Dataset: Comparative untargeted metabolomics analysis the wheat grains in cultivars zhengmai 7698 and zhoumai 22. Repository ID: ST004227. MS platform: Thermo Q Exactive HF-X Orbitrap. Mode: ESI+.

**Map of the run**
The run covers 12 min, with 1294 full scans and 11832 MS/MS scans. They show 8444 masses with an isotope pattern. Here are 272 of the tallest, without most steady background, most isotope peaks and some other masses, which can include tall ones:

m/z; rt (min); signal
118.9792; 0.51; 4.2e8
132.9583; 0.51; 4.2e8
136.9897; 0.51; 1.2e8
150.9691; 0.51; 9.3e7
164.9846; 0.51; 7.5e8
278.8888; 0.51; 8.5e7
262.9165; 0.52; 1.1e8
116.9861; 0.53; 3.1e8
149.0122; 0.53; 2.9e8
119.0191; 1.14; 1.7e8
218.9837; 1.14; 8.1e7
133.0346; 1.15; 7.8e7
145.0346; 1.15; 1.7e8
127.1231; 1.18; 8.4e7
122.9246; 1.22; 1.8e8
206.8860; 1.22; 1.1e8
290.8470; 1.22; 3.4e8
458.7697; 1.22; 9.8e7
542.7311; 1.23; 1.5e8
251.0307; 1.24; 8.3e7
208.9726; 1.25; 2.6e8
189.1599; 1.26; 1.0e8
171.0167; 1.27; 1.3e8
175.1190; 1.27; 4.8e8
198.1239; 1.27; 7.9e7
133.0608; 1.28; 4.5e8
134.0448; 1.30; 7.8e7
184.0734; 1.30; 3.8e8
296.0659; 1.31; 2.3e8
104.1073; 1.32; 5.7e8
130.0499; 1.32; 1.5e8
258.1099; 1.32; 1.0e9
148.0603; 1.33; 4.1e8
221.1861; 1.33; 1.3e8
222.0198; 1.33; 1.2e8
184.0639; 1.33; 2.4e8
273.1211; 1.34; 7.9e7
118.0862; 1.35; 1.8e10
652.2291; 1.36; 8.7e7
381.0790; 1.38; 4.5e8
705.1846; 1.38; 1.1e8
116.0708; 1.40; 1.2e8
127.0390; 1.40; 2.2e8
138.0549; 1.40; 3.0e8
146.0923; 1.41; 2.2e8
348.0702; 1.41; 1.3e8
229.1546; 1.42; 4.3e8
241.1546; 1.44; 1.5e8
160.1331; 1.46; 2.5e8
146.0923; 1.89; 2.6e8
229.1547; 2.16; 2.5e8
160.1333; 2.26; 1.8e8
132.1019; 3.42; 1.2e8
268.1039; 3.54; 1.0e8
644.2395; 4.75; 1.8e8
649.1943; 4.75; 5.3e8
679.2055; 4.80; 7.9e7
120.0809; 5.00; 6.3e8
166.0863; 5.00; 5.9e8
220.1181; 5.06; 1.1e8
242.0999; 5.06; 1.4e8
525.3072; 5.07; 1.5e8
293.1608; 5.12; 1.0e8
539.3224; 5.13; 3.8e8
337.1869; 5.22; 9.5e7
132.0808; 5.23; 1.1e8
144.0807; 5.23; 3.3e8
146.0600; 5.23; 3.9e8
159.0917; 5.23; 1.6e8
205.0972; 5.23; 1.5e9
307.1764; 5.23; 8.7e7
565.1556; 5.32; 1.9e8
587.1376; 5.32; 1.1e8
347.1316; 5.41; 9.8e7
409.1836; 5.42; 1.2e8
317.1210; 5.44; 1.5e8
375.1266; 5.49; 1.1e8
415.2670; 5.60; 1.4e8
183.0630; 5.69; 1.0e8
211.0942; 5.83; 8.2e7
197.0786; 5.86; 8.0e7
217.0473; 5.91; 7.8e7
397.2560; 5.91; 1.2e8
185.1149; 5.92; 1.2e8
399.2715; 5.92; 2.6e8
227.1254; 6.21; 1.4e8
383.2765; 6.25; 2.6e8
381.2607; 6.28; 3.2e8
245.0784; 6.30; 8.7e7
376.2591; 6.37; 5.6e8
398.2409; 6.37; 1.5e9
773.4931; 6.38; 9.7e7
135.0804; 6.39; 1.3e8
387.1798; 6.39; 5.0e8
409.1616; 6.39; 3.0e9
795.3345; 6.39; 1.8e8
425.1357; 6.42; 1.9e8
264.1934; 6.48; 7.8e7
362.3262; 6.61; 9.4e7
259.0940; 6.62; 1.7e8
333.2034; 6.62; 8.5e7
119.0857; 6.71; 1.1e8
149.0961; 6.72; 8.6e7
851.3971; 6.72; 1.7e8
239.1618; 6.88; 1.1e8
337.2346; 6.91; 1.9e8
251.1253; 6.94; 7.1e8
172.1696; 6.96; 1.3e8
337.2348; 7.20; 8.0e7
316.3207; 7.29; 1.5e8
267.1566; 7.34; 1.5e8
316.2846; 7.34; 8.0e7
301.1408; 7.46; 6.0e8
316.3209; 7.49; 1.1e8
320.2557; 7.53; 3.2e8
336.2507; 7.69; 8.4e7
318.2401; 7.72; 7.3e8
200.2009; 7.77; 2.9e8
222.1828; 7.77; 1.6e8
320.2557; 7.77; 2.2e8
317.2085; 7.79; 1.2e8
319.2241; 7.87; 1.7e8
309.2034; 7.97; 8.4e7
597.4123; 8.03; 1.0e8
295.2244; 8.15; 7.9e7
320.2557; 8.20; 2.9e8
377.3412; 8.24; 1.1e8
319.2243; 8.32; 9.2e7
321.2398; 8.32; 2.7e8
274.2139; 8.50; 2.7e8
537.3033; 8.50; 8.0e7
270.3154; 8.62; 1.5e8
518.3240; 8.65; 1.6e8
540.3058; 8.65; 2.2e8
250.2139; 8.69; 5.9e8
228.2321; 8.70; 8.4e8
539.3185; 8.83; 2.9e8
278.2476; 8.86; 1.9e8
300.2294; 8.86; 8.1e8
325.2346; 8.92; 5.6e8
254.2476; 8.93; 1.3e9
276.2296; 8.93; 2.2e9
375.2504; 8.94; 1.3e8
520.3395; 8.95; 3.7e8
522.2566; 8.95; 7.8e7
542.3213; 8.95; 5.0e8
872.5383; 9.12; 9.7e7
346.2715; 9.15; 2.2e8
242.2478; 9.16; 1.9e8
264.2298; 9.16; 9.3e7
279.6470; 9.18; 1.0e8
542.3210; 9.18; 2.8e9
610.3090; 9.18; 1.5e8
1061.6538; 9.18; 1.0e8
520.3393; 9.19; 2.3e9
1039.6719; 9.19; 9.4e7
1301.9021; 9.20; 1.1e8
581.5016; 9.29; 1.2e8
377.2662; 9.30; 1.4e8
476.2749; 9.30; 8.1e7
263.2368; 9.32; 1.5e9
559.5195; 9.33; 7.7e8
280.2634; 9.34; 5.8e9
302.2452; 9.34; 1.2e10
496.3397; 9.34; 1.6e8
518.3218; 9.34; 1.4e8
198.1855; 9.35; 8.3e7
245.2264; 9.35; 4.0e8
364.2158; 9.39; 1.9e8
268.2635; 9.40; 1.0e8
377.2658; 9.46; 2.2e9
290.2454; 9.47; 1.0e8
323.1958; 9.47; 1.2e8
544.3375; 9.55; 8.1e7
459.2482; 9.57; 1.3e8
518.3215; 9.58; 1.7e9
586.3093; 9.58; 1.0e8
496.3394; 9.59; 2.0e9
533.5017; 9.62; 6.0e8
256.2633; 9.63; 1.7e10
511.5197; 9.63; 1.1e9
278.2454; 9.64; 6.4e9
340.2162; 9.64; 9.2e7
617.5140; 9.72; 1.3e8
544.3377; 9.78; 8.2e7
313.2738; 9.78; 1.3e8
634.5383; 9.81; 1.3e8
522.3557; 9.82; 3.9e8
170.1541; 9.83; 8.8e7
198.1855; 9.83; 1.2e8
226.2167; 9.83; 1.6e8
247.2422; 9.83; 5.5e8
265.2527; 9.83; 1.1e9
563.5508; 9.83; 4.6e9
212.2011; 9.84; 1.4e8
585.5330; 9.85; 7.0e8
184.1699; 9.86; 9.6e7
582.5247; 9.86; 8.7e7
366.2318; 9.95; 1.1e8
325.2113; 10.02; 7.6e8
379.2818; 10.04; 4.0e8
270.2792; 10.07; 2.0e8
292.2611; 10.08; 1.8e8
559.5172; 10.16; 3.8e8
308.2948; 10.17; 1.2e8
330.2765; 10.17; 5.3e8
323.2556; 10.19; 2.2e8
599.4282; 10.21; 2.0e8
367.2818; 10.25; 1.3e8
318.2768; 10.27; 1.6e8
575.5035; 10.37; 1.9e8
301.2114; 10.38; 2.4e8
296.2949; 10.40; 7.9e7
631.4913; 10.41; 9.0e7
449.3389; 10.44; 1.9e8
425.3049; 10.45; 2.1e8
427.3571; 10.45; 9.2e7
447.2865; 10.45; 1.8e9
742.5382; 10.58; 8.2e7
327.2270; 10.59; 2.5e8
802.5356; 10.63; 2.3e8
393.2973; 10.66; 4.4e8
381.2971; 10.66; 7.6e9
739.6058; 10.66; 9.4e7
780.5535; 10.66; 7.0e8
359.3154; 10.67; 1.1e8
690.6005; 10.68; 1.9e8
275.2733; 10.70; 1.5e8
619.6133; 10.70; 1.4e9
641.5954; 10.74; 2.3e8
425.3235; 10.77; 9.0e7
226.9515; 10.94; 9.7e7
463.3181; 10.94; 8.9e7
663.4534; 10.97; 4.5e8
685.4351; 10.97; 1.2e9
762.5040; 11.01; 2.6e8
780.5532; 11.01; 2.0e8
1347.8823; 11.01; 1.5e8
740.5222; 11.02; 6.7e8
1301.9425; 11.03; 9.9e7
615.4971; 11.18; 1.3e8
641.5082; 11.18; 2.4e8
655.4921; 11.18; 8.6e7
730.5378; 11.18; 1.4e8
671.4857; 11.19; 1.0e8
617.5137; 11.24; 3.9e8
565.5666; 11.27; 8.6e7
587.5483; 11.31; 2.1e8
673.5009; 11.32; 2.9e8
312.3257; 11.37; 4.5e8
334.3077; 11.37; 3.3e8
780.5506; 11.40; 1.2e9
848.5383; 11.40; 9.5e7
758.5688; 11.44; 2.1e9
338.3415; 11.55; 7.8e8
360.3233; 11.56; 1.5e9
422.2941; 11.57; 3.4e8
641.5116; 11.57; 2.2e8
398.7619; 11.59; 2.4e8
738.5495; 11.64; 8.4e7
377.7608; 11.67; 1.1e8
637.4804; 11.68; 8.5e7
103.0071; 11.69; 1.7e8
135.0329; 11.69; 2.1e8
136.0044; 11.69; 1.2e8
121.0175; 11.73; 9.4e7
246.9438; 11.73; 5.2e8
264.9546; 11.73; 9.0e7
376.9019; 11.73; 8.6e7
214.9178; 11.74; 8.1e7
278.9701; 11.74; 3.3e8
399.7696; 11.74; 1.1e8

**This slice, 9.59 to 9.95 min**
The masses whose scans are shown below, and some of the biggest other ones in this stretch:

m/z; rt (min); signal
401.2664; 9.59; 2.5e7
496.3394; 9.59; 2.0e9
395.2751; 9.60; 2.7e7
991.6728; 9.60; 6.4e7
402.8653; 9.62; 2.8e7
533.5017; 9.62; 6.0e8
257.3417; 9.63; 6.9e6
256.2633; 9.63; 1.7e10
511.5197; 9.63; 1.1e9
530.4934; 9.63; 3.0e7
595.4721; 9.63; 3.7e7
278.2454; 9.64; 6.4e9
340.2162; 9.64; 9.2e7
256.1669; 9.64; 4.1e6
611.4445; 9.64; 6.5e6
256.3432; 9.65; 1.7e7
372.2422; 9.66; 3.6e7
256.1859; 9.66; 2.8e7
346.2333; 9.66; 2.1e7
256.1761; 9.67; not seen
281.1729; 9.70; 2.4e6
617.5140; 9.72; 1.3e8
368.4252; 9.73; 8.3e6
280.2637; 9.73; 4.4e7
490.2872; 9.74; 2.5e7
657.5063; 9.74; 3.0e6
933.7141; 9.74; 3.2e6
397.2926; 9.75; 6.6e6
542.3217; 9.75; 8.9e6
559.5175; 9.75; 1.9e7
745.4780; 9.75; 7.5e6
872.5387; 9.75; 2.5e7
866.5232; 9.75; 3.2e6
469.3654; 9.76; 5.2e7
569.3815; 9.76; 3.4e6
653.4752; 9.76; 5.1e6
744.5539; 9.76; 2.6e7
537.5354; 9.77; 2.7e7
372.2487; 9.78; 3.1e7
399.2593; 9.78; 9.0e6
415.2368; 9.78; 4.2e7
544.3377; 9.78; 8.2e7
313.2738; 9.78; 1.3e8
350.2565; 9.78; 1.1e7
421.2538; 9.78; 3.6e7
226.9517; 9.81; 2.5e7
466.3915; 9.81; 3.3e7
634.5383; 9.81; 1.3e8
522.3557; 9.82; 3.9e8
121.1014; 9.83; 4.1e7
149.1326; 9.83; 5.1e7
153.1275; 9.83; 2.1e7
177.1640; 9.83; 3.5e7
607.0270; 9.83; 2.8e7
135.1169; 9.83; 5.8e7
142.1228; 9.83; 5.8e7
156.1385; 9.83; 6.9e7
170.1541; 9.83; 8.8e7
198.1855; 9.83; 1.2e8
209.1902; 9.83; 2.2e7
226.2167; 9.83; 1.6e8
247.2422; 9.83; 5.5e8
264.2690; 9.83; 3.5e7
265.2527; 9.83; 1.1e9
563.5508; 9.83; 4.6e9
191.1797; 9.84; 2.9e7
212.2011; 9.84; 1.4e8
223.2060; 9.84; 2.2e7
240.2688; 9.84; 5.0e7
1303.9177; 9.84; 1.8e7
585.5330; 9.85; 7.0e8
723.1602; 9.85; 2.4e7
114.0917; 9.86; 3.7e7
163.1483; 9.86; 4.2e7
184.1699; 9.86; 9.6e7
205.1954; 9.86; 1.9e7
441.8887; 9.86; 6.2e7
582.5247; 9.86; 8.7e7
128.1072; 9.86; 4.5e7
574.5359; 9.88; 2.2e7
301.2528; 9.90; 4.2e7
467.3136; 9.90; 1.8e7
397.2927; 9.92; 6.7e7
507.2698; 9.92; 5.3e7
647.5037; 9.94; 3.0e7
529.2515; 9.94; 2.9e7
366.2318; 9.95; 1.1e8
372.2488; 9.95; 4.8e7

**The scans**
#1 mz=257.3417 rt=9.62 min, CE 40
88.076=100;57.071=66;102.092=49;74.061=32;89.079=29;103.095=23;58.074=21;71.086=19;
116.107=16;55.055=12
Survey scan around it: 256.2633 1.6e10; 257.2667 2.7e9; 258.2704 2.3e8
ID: By mass alone: 57.071 C4H9+, 55.055 C4H7+. The spectrum may be mixed.

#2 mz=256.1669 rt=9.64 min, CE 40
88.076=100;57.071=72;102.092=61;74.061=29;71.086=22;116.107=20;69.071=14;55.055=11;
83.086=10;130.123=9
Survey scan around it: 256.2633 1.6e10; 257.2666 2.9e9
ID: Ion formula probably C12H22N3O3+. This spectrum alone may not be enough to confirm it.
Peak formulas, by exact mass:
  55.055 = C4H7+
  57.071 = C4H9+
  69.071 = C5H9+
  71.086 = C5H11+
  74.061 = C3H8NO+
  83.086 = C6H11+
  88.076 = C4H10NO+
  102.092 = C5H12NO+
  116.107 = C6H14NO+
  130.123 = C7H16NO+

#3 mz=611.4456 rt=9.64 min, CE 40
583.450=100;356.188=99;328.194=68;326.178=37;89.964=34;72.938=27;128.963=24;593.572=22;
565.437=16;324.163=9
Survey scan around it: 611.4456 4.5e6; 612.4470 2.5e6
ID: Neutral losses: CO to 583.450.

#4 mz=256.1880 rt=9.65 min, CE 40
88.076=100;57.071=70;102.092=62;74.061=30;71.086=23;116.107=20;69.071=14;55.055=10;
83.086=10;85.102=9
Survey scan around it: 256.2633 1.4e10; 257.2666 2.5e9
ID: By mass alone: 116.107 C6H14NO+, 102.092 C5H12NO+, 88.076 C4H10NO+, 85.102 C6H13+, 74.061 C3H8NO+, 71.086 C5H11+, 57.071 C4H9+, 55.055 C4H7+. The spectrum may be mixed.

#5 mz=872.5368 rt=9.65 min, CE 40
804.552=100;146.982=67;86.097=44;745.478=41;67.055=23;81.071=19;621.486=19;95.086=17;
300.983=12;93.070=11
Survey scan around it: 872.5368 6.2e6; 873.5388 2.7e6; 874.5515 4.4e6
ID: By mass alone: 95.086 C7H11+, 93.070 C7H9+, 86.097 C5H12N+, 81.071 C6H9+, 67.055 C5H7+.

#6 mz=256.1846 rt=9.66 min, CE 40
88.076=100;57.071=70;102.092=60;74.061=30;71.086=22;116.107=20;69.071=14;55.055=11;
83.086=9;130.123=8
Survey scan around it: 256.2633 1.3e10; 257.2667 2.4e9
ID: By mass alone: 83.086 C6H11+, 71.086 C5H11+, 69.071 C5H9+, 57.071 C4H9+, 55.055 C4H7+. The spectrum may be mixed.

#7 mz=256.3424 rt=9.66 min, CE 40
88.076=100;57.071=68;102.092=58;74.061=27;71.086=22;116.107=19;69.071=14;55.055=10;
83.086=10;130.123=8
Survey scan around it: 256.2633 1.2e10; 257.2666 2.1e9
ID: By mass alone: 55.055 C4H7+. The spectrum may be mixed.

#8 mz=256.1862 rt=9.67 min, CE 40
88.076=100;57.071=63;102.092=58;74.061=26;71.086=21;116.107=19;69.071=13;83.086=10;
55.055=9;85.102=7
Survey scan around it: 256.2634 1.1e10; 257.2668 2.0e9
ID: By mass alone: 85.102 C6H13+, 83.086 C6H11+, 71.086 C5H11+, 69.071 C5H9+, 57.071 C4H9+, 55.055 C4H7+. The spectrum may be mixed.

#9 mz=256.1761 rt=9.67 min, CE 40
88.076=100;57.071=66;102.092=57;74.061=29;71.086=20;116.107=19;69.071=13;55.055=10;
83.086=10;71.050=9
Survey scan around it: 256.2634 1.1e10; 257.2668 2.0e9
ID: Ion formula probably C10H26NO6+.
Peak formulas, by exact mass:
  55.055 = C4H7+
  57.071 = C4H9+
  69.071 = C5H9+
  71.050 = C4H7O+
  71.086 = C5H11+
  83.086 = C6H11+

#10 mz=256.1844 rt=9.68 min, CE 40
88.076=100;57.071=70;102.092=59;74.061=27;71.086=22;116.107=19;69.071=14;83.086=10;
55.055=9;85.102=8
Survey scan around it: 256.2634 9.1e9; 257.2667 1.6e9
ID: By mass alone: 85.102 C6H13+, 83.086 C6H11+, 71.086 C5H11+, 69.071 C5H9+, 57.071 C4H9+, 55.055 C4H7+. The spectrum may be mixed.

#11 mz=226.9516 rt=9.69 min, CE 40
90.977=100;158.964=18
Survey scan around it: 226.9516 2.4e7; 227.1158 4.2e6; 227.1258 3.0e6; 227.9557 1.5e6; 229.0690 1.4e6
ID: Likely salt cluster ion.

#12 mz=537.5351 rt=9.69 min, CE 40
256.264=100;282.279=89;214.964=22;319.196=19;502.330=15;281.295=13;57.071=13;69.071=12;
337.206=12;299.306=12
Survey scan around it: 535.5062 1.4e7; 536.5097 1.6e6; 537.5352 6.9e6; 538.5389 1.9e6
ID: C34H69N2O2+; most likely C34H68N2O2 as [M+H]+. No structure assigned.
Peak formulas, by exact mass:
  57.071 = C4H9+
  69.071 = C5H9+
  256.264 = C16H34NO+
  281.295 = C18H37N2+
  282.279 = C18H36NO+
  299.306 = C18H39N2O+

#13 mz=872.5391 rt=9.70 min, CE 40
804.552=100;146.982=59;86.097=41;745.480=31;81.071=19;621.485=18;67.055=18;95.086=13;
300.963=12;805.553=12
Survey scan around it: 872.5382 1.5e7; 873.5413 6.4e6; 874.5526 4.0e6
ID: By mass alone: 95.086 C7H11+, 86.097 C5H12N+, 81.071 C6H9+, 67.055 C5H7+.

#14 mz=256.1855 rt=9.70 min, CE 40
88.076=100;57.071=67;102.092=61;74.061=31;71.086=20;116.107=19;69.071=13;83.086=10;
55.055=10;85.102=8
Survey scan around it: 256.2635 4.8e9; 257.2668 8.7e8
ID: By mass alone: 85.102 C6H13+, 83.086 C6H11+, 71.086 C5H11+, 69.071 C5H9+, 57.071 C4H9+, 55.055 C4H7+. The spectrum may be mixed.

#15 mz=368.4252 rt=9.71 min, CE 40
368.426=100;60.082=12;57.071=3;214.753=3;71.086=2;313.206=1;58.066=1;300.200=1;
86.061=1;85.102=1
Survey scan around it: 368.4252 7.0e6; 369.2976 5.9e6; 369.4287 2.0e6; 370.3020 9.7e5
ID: [M]+ of C25H54N; probably docosyl(trimethyl)azanium, CCCCCCCCCCCCCCCCCCCCCC[N+](C)(C)C or a near isomer.
Peak formulas, by exact mass:
  57.071 = C4H9+
  58.066 = C3H8N+
  60.082 = C3H10N+
  71.086 = C5H11+
  85.102 = C6H13+
  368.426 = C25H54N+ precursor

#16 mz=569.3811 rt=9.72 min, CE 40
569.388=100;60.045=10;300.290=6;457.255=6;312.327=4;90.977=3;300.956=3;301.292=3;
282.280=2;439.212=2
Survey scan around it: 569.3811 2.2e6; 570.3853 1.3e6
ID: By mass alone: 60.045 C2H6NO+.

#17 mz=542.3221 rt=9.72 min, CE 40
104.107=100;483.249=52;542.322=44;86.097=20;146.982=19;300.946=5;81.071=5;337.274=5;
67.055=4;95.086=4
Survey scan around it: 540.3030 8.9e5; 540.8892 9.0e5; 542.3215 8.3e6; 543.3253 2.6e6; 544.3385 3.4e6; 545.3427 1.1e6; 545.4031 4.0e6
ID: C26H50NNaO7P+; most likely C26H50NO7P as [M+Na]+. No structure assigned.
Peak formulas, by exact mass:
  67.055 = C5H7+
  81.071 = C6H9+
  86.097 = C5H12N+
  104.107 = C5H14NO+
  146.982 = C2H5NaO4P+
  337.274 = C21H37O3+
  483.249 = C23H41NaO7P+
  542.322 = C26H50NNaO7P+ precursor

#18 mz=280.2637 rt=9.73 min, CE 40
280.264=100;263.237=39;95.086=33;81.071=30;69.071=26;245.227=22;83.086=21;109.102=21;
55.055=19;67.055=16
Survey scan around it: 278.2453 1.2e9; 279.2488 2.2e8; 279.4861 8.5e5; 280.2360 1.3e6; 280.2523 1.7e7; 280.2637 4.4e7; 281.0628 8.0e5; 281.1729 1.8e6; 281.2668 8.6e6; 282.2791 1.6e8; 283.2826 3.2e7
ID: Tentatively the lipid FA 18:2 amide (C18H33NO, [M+H]+).
Peak formulas, by exact mass:
  55.055 = C4H7+
  67.055 = C5H7+
  69.071 = C5H9+
  81.071 = C6H9+
  83.086 = C6H11+
  95.086 = C7H11+
  109.102 = C8H13+
  245.227 = C18H29+
  263.237 = C18H31O+
  280.264 = C18H34NO+ precursor

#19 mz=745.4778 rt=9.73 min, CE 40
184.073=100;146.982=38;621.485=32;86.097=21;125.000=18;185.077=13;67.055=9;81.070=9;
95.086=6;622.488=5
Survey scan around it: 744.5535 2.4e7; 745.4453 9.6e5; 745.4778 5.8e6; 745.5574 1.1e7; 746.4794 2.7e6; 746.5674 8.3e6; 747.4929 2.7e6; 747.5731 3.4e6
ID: By mass alone: 95.086 C7H11+, 86.097 C5H12N+, 81.070 C6H9+, 67.055 C5H7+. The spectrum may be mixed.

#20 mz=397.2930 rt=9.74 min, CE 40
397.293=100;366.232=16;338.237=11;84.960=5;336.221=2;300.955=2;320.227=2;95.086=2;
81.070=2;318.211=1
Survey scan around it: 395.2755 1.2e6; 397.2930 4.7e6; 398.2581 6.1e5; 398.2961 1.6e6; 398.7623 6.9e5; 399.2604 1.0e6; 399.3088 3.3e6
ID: By mass alone: 95.086 C7H11+, 81.070 C6H9+.

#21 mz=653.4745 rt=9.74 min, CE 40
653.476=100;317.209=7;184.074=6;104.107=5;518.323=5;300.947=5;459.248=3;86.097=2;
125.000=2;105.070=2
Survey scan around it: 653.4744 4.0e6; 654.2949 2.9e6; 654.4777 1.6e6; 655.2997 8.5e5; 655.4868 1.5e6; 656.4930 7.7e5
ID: By mass alone: 105.070 C8H9+, 104.107 C5H14NO+, 86.097 C5H12N+.

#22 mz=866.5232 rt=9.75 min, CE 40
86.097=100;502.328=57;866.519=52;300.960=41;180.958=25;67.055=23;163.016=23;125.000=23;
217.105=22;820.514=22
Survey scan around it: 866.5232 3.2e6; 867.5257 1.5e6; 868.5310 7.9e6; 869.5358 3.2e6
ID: By mass alone: 86.097 C5H12N+, 67.055 C5H7+.

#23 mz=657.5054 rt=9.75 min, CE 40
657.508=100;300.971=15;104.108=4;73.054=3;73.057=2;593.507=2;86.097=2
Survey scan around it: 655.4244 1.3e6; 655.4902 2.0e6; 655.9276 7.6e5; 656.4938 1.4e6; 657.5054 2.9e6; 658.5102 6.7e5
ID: By mass alone: 104.108 C5H14NO+, 86.097 C5H12N+.

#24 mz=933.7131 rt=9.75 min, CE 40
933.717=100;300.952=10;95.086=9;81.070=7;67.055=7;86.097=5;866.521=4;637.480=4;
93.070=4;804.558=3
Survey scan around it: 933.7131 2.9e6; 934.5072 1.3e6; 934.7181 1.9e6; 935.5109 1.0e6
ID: By mass alone: 95.086 C7H11+, 93.070 C7H9+, 86.097 C5H12N+, 81.070 C6H9+, 67.055 C5H7+.

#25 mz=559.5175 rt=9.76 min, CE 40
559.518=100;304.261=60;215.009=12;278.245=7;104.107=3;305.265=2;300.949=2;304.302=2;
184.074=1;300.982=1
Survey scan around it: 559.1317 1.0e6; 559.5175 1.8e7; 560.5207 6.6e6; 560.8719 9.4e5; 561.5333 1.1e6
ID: Comes out with scan 12, and together they fit one molecule, C34H68N2O2, as [M+H]+ there and [M+Na]+ here. So this ion is probably C34H68N2NaO2+.
Ranked candidates for C34H68N2O2 [M+Na]+:
  N-[1-(hexadecanoylamino)ethyl]hexadecanamide, CCCCCCCCCCCCCCCC(=O)NC(C)NC(=O)CCCCCCCCCCCCCCC, p=0.48
  something else, p=0.52
Peak formulas, by exact mass:
  104.107 = C5H14NO+
  278.245 = C16H33NNaO+
  304.261 = C18H35NNaO+
  559.518 = C34H68N2NaO2+ precursor

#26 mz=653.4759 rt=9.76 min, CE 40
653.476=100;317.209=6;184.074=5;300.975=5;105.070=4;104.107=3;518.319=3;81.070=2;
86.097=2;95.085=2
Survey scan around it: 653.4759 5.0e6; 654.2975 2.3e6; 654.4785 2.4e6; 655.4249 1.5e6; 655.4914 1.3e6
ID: By mass alone: 105.070 C8H9+, 104.107 C5H14NO+, 95.085 C7H11+, 86.097 C5H12N+, 81.070 C6H9+.

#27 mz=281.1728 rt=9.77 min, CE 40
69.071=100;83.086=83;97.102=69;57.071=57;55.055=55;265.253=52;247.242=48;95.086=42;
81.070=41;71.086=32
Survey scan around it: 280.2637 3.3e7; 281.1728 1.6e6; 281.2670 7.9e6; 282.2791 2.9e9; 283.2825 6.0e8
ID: By mass alone: 97.102 C7H13+, 95.086 C7H11+, 83.086 C6H11+, 81.070 C6H9+, 71.086 C5H11+, 69.071 C5H9+, 57.071 C4H9+, 55.055 C4H7+. The spectrum may be mixed.

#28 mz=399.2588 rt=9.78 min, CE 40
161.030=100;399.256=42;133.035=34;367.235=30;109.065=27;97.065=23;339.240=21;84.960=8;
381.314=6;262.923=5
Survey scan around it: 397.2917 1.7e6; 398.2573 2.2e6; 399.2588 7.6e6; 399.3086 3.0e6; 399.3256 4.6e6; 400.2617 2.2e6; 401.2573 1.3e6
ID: By mass alone: 109.065 C7H9O+, 97.065 C6H9O+.

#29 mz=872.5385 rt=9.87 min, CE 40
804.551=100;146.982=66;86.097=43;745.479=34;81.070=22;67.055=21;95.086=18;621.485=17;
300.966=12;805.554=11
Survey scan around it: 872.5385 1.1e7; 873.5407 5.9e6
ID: By mass alone: 95.086 C7H11+, 86.097 C5H12N+, 81.070 C6H9+, 67.055 C5H7+.

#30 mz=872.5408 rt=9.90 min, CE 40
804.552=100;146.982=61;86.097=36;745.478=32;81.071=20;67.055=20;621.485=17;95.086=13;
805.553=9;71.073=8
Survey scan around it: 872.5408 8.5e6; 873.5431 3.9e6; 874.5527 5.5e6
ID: By mass alone: 95.086 C7H11+, 86.097 C5H12N+, 81.071 C6H9+, 67.055 C5H7+.

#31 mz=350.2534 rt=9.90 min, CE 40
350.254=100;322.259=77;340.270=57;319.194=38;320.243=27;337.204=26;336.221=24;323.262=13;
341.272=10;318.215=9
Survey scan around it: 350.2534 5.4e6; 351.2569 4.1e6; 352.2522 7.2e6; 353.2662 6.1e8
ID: Neutral losses: CO to 322.259, CH2O to 320.243.

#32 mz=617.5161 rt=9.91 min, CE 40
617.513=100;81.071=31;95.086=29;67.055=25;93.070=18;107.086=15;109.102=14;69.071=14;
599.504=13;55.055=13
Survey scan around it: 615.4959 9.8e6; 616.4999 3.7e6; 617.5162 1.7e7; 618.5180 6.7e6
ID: Ion formula probably C39H69O5+.
Peak formulas, by exact mass:
  55.055 = C4H7+
  67.055 = C5H7+
  69.071 = C5H9+
  81.071 = C6H9+
  93.070 = C7H9+
  95.086 = C7H11+
  107.086 = C8H11+
  109.102 = C8H13+
  599.504 = C39H67O4+
  617.513 = C39H69O5+ precursor

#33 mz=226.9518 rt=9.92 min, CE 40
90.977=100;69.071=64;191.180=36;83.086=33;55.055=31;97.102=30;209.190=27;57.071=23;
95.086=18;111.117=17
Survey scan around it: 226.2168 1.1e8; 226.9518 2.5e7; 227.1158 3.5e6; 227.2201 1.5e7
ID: Likely salt cluster ion. This scan alone may not settle the call. The spectrum may be mixed.

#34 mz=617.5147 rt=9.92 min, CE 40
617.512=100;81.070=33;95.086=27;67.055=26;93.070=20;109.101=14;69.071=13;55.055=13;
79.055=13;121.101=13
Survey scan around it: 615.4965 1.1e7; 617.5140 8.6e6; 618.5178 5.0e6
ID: Ion formula probably C39H69O5+.
Peak formulas, by exact mass:
  55.055 = C4H7+
  67.055 = C5H7+
  69.071 = C5H9+
  79.055 = C6H7+
  81.070 = C6H9+
  93.070 = C7H9+
  95.086 = C7H11+
  109.101 = C8H13+
  121.101 = C9H13+
  617.512 = C39H69O5+ precursor

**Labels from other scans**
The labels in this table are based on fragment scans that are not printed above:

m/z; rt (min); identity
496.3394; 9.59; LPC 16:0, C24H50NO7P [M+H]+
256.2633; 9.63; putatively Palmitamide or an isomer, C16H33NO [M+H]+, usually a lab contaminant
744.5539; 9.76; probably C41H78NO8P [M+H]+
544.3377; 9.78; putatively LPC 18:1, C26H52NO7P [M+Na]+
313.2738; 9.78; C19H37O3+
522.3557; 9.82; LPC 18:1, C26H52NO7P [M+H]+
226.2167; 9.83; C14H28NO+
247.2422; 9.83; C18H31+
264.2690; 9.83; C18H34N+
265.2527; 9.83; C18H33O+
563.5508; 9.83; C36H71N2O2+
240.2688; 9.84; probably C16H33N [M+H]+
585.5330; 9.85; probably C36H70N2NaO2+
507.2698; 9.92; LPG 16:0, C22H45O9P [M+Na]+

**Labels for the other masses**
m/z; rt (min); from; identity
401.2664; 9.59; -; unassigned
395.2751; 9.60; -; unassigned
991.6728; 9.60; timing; probably [2M+H]+ of the molecule that gives 496.3394 (LPC 16:0)
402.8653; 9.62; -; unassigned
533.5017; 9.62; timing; probably [2M+Na]+ of the molecule that gives 256.2633 (putatively Palmitamide or an isomer), usually a lab contaminant
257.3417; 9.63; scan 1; unassigned
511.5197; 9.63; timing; probably [2M+H]+ of the molecule that gives 256.2633 (putatively Palmitamide or an isomer), usually a lab contaminant
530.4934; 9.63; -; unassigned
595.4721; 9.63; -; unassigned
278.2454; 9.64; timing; probably [M+Na]+ of the molecule that gives 256.2633 (putatively Palmitamide or an isomer), usually a lab contaminant
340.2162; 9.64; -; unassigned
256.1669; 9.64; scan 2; tentatively C12H22N3O3+
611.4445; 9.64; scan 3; unassigned
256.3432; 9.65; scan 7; unassigned
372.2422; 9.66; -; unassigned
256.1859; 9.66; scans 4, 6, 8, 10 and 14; unassigned
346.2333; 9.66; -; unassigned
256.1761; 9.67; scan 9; tentatively C10H26NO6+ (not in the survey scan, so doubtful)
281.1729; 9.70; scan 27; unassigned
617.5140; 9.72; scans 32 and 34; tentatively C39H69O5+
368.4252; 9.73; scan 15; likely docosyl(trimethyl)azanium or an isomer, C25H54N [M]+, usually a lab contaminant
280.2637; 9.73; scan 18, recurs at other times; tentatively FA 18:2 amide, C18H33NO [M+H]+ (perhaps background, or a peak's tail)
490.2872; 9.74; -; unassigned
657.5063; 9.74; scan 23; unassigned
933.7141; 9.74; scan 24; unassigned
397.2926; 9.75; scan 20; unassigned
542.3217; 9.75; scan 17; probably C26H50NO7P [M+Na]+
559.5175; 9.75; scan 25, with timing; probably [M+Na]+ of the molecule that gives 537.5354 (C34H68N2O2)
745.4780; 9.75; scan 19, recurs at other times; unassigned (perhaps background, or a peak's tail)
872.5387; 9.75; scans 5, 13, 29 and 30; unassigned
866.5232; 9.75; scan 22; unassigned
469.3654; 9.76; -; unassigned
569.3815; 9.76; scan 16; unassigned
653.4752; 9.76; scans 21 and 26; unassigned
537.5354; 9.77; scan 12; probably C34H68N2O2 [M+H]+
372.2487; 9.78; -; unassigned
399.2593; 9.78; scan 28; unassigned
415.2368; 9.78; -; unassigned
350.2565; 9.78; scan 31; unassigned
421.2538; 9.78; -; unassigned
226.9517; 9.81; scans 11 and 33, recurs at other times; probably a salt cluster ion (perhaps background, or a peak's tail)
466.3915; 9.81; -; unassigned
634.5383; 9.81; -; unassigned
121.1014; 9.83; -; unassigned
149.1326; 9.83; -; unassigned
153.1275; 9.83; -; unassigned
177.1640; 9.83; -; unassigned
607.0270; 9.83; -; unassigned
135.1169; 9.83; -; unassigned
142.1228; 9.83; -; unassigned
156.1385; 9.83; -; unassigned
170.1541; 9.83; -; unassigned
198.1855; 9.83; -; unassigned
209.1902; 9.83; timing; probably [M+H]+ of the molecule that gives 226.2167 (C14H24O)
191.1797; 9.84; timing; probably [M+H-H2O]+ of the molecule that gives 226.2167 (C14H24O)
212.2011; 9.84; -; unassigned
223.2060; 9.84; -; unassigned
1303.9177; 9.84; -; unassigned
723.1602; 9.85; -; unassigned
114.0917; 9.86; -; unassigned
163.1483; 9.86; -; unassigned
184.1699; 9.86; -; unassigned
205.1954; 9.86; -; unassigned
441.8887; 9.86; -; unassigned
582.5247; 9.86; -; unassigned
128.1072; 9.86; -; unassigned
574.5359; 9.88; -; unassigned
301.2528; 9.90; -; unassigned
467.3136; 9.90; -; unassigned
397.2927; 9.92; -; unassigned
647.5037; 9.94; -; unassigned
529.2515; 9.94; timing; probably [M+2Na-H]+ of the molecule that gives 507.2698 (LPG 16:0)
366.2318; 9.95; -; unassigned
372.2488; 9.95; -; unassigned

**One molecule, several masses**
- At 9.59 min, 2 masses probably come from one molecule, LPC 16:0 (C24H50NO7P): 496.3394 [M+H]+ and 991.6728 [2M+H]+.
- At 9.63 min, 4 masses probably come from one molecule, putatively Palmitamide or an isomer (C16H33NO), usually a lab contaminant: 256.2633 [M+H]+, 278.2454 [M+Na]+, 511.5197 [2M+H]+ and 533.5017 [2M+Na]+.
- At 9.77 min, 2 masses probably come from one molecule, C34H68N2O2: 537.5354 [M+H]+ and 559.5175 [M+Na]+.
- At 9.83 min, 3 masses probably come from one molecule, C14H24O: 226.2167 [M+NH4]+, 209.1902 [M+H]+ and 191.1797 [M+H-H2O]+.
- At 9.92 min, 2 masses probably come from one molecule, LPG 16:0 (C22H45O9P): 507.2698 [M+Na]+ and 529.2515 [M+2Na-H]+.